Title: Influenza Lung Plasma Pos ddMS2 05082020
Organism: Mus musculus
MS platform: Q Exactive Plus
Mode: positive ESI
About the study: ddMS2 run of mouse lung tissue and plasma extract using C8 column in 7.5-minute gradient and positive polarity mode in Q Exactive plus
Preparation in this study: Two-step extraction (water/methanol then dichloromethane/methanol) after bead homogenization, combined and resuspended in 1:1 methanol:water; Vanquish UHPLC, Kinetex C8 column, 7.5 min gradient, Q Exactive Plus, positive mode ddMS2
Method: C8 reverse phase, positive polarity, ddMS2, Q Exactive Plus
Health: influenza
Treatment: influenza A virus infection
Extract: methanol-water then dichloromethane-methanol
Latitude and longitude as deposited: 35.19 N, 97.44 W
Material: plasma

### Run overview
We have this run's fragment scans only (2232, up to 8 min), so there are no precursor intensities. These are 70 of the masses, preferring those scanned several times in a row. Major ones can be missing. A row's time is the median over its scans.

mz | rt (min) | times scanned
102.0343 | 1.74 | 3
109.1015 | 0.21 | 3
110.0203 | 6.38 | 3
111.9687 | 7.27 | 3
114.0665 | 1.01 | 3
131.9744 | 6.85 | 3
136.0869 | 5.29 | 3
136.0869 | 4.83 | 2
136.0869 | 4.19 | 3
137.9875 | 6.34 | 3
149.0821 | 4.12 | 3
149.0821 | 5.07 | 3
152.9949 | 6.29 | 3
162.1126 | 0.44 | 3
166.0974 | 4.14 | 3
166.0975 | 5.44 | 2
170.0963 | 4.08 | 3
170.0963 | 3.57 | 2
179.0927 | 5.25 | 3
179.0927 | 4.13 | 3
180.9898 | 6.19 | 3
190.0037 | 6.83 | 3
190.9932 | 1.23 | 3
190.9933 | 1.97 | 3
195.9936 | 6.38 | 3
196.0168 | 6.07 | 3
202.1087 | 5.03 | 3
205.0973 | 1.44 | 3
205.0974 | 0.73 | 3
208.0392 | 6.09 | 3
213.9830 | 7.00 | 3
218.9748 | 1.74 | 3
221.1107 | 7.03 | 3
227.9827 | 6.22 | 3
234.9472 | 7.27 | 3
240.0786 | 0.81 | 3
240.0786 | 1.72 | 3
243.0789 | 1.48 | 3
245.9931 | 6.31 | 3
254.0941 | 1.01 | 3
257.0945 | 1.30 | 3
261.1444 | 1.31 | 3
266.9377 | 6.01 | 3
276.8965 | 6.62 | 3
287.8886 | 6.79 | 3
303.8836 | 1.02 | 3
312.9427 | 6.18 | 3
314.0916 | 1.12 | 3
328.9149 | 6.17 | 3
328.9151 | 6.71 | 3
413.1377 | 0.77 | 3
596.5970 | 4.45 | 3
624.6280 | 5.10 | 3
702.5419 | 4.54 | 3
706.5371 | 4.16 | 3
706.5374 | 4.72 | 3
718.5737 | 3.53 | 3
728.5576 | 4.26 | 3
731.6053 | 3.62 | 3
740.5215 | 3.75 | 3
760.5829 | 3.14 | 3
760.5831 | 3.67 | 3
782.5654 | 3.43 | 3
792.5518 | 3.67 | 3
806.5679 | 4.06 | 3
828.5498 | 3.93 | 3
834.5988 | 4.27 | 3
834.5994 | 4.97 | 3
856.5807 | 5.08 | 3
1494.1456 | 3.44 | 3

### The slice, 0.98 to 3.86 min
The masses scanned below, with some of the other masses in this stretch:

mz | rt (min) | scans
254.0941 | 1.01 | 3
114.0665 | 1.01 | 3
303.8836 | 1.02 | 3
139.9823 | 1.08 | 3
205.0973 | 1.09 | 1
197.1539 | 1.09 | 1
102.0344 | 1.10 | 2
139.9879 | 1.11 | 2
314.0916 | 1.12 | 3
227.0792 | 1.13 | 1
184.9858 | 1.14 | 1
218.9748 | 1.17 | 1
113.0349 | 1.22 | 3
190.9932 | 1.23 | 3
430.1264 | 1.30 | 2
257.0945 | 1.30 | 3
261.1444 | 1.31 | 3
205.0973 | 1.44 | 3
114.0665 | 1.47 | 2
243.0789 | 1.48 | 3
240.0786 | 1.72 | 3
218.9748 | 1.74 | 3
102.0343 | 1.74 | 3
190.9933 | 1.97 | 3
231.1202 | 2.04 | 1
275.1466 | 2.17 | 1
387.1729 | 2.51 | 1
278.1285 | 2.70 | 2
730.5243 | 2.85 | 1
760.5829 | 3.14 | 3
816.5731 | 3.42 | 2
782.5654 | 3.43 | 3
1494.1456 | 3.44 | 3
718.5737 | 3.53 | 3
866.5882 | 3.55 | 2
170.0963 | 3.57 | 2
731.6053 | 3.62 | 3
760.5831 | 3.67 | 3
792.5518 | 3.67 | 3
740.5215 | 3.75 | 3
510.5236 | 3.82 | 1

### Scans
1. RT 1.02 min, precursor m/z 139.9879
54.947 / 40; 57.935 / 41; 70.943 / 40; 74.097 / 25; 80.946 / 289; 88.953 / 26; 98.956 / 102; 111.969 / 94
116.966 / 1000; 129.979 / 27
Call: Reads as inorganic or metal-containing ion.

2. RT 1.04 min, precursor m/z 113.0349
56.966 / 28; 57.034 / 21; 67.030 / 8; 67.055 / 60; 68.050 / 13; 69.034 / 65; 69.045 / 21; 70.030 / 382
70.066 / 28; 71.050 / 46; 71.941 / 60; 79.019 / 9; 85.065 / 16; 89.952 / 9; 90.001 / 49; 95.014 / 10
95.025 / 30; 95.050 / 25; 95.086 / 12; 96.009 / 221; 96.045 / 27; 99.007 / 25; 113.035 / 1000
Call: Likely Uracil, O=c1cc[nH]c(=O)[nH]1 or a close isomer (C4H4N2O2, [M+H]+).
Peaks:
57.034 C3H5O+ (CN2O lost)
69.045 C3H5N2+ (CO2 lost)
70.030 C3H4NO+ (HNCO lost)
95.025 C4H3N2O+ (H2O lost)
96.009 C4H2NO2+ (NH3 lost)
113.035 C4H5N2O2+ (precursor)
Possible structures for C4H4N2O2 [M+H]+ (probability):
Uracil, O=c1cc[nH]c(=O)[nH]1 0.42
other 0.58

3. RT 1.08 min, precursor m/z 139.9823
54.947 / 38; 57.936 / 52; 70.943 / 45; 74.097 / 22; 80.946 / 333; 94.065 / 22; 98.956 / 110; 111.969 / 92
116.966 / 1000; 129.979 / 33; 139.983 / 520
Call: Reads as inorganic or metal-containing ion.

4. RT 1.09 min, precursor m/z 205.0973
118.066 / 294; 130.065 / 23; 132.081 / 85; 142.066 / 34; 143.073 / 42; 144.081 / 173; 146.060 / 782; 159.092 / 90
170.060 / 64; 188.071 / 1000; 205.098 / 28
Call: Tryptophan, C11H12N2O2, [M+H]+, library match (level 2). SMILES C(=O)(O)C(N)Cc1c[nH]c2ccccc12 Alternative with the same formula: O=C(O)CNCc1c[nH]c2ccccc12.
Peaks:
118.066 C8H8N+ (C3H5NO2 lost)
130.065 C9H8N+ (C2H5NO2 lost)
132.081 C9H10N+ (C2H3NO2 lost)
142.066 C10H8N+ (CH5NO2 lost)
144.081 C10H10N+ (CH3NO2 lost)
146.060 C9H8NO+ (C2H5NO lost)
159.092 C10H11N2+ (CH2O2 lost)
170.060 C11H8NO+ (H2O + NH3 lost)
188.071 C11H10NO2+ (NH3 lost)
205.098 C11H13N2O2+ (precursor)

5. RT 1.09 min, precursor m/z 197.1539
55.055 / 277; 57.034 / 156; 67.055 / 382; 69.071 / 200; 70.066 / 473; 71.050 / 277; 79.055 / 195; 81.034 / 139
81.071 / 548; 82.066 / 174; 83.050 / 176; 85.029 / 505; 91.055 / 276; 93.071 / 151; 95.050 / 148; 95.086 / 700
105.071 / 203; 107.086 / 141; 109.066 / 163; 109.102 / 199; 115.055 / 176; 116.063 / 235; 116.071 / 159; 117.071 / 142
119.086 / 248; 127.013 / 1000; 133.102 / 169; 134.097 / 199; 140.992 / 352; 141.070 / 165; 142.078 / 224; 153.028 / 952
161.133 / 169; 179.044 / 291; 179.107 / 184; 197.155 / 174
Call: Losses from the precursor: 2 H2O to 161.133. By mass alone: 109.102 C8H13+, 109.066 C7H9O+, 107.086 C8H11+, 95.086 C7H11+, 95.050 C6H7O+, 93.071 C7H9+, 85.029 C4H5O2+, 83.050 C5H7O+, 81.071 C6H9+, 81.034 C5H5O+, 79.055 C6H7+, 71.050 C4H7O+, 69.071 C5H9+, 67.055 C5H7+, 57.034 C3H5O+, 55.055 C4H7+. No formula scored well. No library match.

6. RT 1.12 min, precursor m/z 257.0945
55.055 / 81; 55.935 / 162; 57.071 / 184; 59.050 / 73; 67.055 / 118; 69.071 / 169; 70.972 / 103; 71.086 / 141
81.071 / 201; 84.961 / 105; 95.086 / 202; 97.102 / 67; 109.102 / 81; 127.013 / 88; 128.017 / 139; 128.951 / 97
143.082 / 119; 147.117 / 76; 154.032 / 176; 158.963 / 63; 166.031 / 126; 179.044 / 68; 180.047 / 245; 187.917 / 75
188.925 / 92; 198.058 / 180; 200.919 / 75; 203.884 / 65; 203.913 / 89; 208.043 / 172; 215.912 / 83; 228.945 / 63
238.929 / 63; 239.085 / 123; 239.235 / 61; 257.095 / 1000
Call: Probably not a sample metabolite as such: iron adduct ion, FeC10H21N2O2+. This scan alone may not settle the call.

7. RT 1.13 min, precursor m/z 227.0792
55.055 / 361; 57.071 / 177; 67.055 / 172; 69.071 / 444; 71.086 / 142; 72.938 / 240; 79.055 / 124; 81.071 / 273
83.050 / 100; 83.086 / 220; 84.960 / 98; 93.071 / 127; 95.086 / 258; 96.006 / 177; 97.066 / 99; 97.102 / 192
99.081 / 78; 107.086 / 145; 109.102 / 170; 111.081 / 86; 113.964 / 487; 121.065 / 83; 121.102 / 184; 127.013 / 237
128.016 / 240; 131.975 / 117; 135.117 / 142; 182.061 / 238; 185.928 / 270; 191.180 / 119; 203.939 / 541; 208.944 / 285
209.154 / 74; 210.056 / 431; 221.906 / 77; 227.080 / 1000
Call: Appears at about the same time as scan 4, and together they fit one molecule, C11H12N2O2, as [M+H]+ there and [M+Na]+ here. The ion is then C11H12N2NaO2+.

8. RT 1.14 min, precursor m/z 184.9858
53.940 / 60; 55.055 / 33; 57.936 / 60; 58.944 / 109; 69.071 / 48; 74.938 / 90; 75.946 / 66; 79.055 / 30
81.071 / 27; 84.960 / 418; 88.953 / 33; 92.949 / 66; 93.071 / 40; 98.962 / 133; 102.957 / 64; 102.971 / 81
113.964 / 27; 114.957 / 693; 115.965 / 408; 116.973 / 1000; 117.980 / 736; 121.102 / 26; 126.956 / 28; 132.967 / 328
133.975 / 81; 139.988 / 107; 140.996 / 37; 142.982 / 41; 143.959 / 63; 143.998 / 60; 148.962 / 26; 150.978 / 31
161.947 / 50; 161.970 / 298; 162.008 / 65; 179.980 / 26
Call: Reads as inorganic or metal-containing ion.

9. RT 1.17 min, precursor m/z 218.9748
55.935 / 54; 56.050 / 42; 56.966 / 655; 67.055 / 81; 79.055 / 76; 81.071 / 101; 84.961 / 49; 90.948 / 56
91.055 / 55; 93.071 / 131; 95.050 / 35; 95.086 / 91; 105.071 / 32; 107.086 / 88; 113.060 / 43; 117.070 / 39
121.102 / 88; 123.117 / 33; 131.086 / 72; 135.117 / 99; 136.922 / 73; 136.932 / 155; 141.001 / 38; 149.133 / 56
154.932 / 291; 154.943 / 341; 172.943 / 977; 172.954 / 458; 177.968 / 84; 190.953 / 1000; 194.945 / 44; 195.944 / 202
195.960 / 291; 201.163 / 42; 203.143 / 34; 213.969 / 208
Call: Reads as inorganic or metal-containing ion.

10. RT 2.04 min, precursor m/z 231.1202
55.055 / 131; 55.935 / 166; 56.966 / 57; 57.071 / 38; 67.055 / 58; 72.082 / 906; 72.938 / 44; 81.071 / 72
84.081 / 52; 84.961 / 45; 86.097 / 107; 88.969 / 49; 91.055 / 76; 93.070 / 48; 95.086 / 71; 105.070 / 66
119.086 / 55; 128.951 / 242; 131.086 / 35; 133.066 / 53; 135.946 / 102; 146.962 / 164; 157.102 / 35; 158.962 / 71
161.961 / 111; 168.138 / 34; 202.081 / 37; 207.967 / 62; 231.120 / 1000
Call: By mass alone: 119.086 C9H11+, 105.070 C8H9+, 95.086 C7H11+, 93.070 C7H9+, 91.055 C7H7+, 81.071 C6H9+, 67.055 C5H7+, 55.055 C4H7+. No formula scored well. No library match.

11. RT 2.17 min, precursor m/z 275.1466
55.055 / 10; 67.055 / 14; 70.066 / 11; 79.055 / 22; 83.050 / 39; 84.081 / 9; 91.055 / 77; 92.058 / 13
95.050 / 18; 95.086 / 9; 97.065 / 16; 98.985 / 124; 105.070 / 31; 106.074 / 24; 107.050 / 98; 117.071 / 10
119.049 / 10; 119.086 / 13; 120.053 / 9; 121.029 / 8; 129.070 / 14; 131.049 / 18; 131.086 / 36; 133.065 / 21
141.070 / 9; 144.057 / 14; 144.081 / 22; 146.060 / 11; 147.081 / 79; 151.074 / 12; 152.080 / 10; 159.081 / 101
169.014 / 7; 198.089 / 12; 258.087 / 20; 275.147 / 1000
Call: By mass alone: 131.086 C10H11+, 129.070 C10H9+, 119.086 C9H11+, 117.071 C9H9+, 107.050 C7H7O+, 105.070 C8H9+, 97.065 C6H9O+, 95.086 C7H11+, 95.050 C6H7O+, 91.055 C7H7+, 84.081 C5H10N+, 83.050 C5H7O+, 79.055 C6H7+, 70.066 C4H8N+, 67.055 C5H7+, 55.055 C4H7+. Possible markers: 91.055 (benzyl or tropylium). No formula scored well. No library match.

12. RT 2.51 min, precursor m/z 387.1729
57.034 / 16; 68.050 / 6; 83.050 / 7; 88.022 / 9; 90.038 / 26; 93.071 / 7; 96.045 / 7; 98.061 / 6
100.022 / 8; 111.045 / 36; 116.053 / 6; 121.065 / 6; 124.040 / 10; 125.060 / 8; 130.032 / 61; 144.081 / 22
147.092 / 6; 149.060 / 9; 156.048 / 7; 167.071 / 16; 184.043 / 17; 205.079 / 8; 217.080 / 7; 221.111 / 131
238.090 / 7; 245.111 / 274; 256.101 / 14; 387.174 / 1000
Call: Ranked ion formulas (unconfirmed): C21H27N2O3S+, score 0.61. If right, neutral C21H26N2O3S, [M+H]+. Under C21H27N2O3S+: fragment formulas: 256.101 C12H18NO3S+, 245.111 C14H17N2S+, 221.111 C12H17N2S+, 184.043 C8H10NO2S+, 167.071 C9H11O3+, 144.081 C10H10N+, 130.032 C5H8NOS+, 111.045 C6H7O2+, 90.038 C3H8NS+, 57.034 C3H5O+. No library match.

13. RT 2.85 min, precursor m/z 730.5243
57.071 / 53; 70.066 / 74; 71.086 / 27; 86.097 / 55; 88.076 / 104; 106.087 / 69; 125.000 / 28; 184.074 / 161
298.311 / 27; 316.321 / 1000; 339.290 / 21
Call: Ranked ion formulas (unconfirmed): C43H72NO8+, score 0.88. If right, neutral C43H71NO8, [M+H]+. Under C43H72NO8+: assigned product ions: 316.321 C19H42NO2+, 106.087 C4H12NO2+, 88.076 C4H10NO+, 86.097 C5H12N+, 70.066 C4H8N+, 57.071 C4H9+. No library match.

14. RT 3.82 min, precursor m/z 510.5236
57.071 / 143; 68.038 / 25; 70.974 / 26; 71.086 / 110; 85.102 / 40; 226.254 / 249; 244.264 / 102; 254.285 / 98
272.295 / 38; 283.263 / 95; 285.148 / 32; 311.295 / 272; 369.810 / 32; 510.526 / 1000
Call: Tentative composition C33H68NO2+.
Peaks:
57.071 C4H9+
71.086 C5H11+
85.102 C6H13+
226.254 C15H32N+
244.264 C15H34NO+
254.285 C17H36N+
272.295 C17H38NO+
283.263 C18H35O2+
510.526 C33H68NO2+ (precursor)

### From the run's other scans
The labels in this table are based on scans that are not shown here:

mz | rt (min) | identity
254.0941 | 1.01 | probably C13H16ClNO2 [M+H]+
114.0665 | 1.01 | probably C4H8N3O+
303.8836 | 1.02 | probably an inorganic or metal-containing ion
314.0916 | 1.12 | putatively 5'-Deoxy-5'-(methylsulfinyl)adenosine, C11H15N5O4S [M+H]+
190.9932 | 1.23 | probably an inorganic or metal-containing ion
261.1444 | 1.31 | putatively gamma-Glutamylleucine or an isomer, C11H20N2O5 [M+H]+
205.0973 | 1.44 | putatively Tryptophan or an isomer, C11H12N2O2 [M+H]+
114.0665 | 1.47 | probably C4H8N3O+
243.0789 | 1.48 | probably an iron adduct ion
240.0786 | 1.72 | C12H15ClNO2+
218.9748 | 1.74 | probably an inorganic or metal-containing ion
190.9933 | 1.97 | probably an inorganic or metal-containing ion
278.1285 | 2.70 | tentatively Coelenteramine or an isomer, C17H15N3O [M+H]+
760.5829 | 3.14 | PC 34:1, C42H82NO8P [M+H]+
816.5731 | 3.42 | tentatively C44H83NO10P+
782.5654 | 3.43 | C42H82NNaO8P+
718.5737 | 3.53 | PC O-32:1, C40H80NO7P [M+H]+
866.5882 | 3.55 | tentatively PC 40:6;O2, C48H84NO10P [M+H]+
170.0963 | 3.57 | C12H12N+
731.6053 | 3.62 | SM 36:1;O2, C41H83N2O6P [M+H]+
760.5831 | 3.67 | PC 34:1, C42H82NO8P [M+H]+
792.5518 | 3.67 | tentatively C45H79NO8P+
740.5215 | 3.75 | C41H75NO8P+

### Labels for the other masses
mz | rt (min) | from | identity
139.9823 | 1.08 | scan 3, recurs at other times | probably an inorganic or metal-containing ion (perhaps background, or a peak's tail)
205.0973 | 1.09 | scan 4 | putatively Tryptophan or an isomer, C11H12N2O2 [M+H]+
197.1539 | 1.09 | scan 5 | no label
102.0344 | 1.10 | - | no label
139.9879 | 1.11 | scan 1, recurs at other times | probably an inorganic or metal-containing ion (perhaps background, or a peak's tail)
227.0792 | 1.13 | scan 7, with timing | probably [M+Na]+ of the molecule that gives 205.0973 (putatively Tryptophan or an isomer)
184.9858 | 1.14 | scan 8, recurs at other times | probably an inorganic or metal-containing ion (perhaps background, or a peak's tail)
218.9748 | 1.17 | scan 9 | probably an inorganic or metal-containing ion
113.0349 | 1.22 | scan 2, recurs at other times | likely Uracil or an isomer, C4H4N2O2 [M+H]+ (perhaps background, or a peak's tail)
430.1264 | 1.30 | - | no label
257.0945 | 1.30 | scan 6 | probably an iron adduct ion
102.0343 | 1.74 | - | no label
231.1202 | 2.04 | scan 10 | no label
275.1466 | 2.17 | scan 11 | no label
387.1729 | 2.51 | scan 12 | no label
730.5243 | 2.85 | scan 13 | no label
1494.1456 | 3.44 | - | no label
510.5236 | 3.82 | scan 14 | tentatively C33H68NO2+

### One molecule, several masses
- At 1.09 min, 2 masses probably come from one molecule, putatively Tryptophan or an isomer (C11H12N2O2): 205.0973 [M+H]+ and 227.0792 [M+Na]+.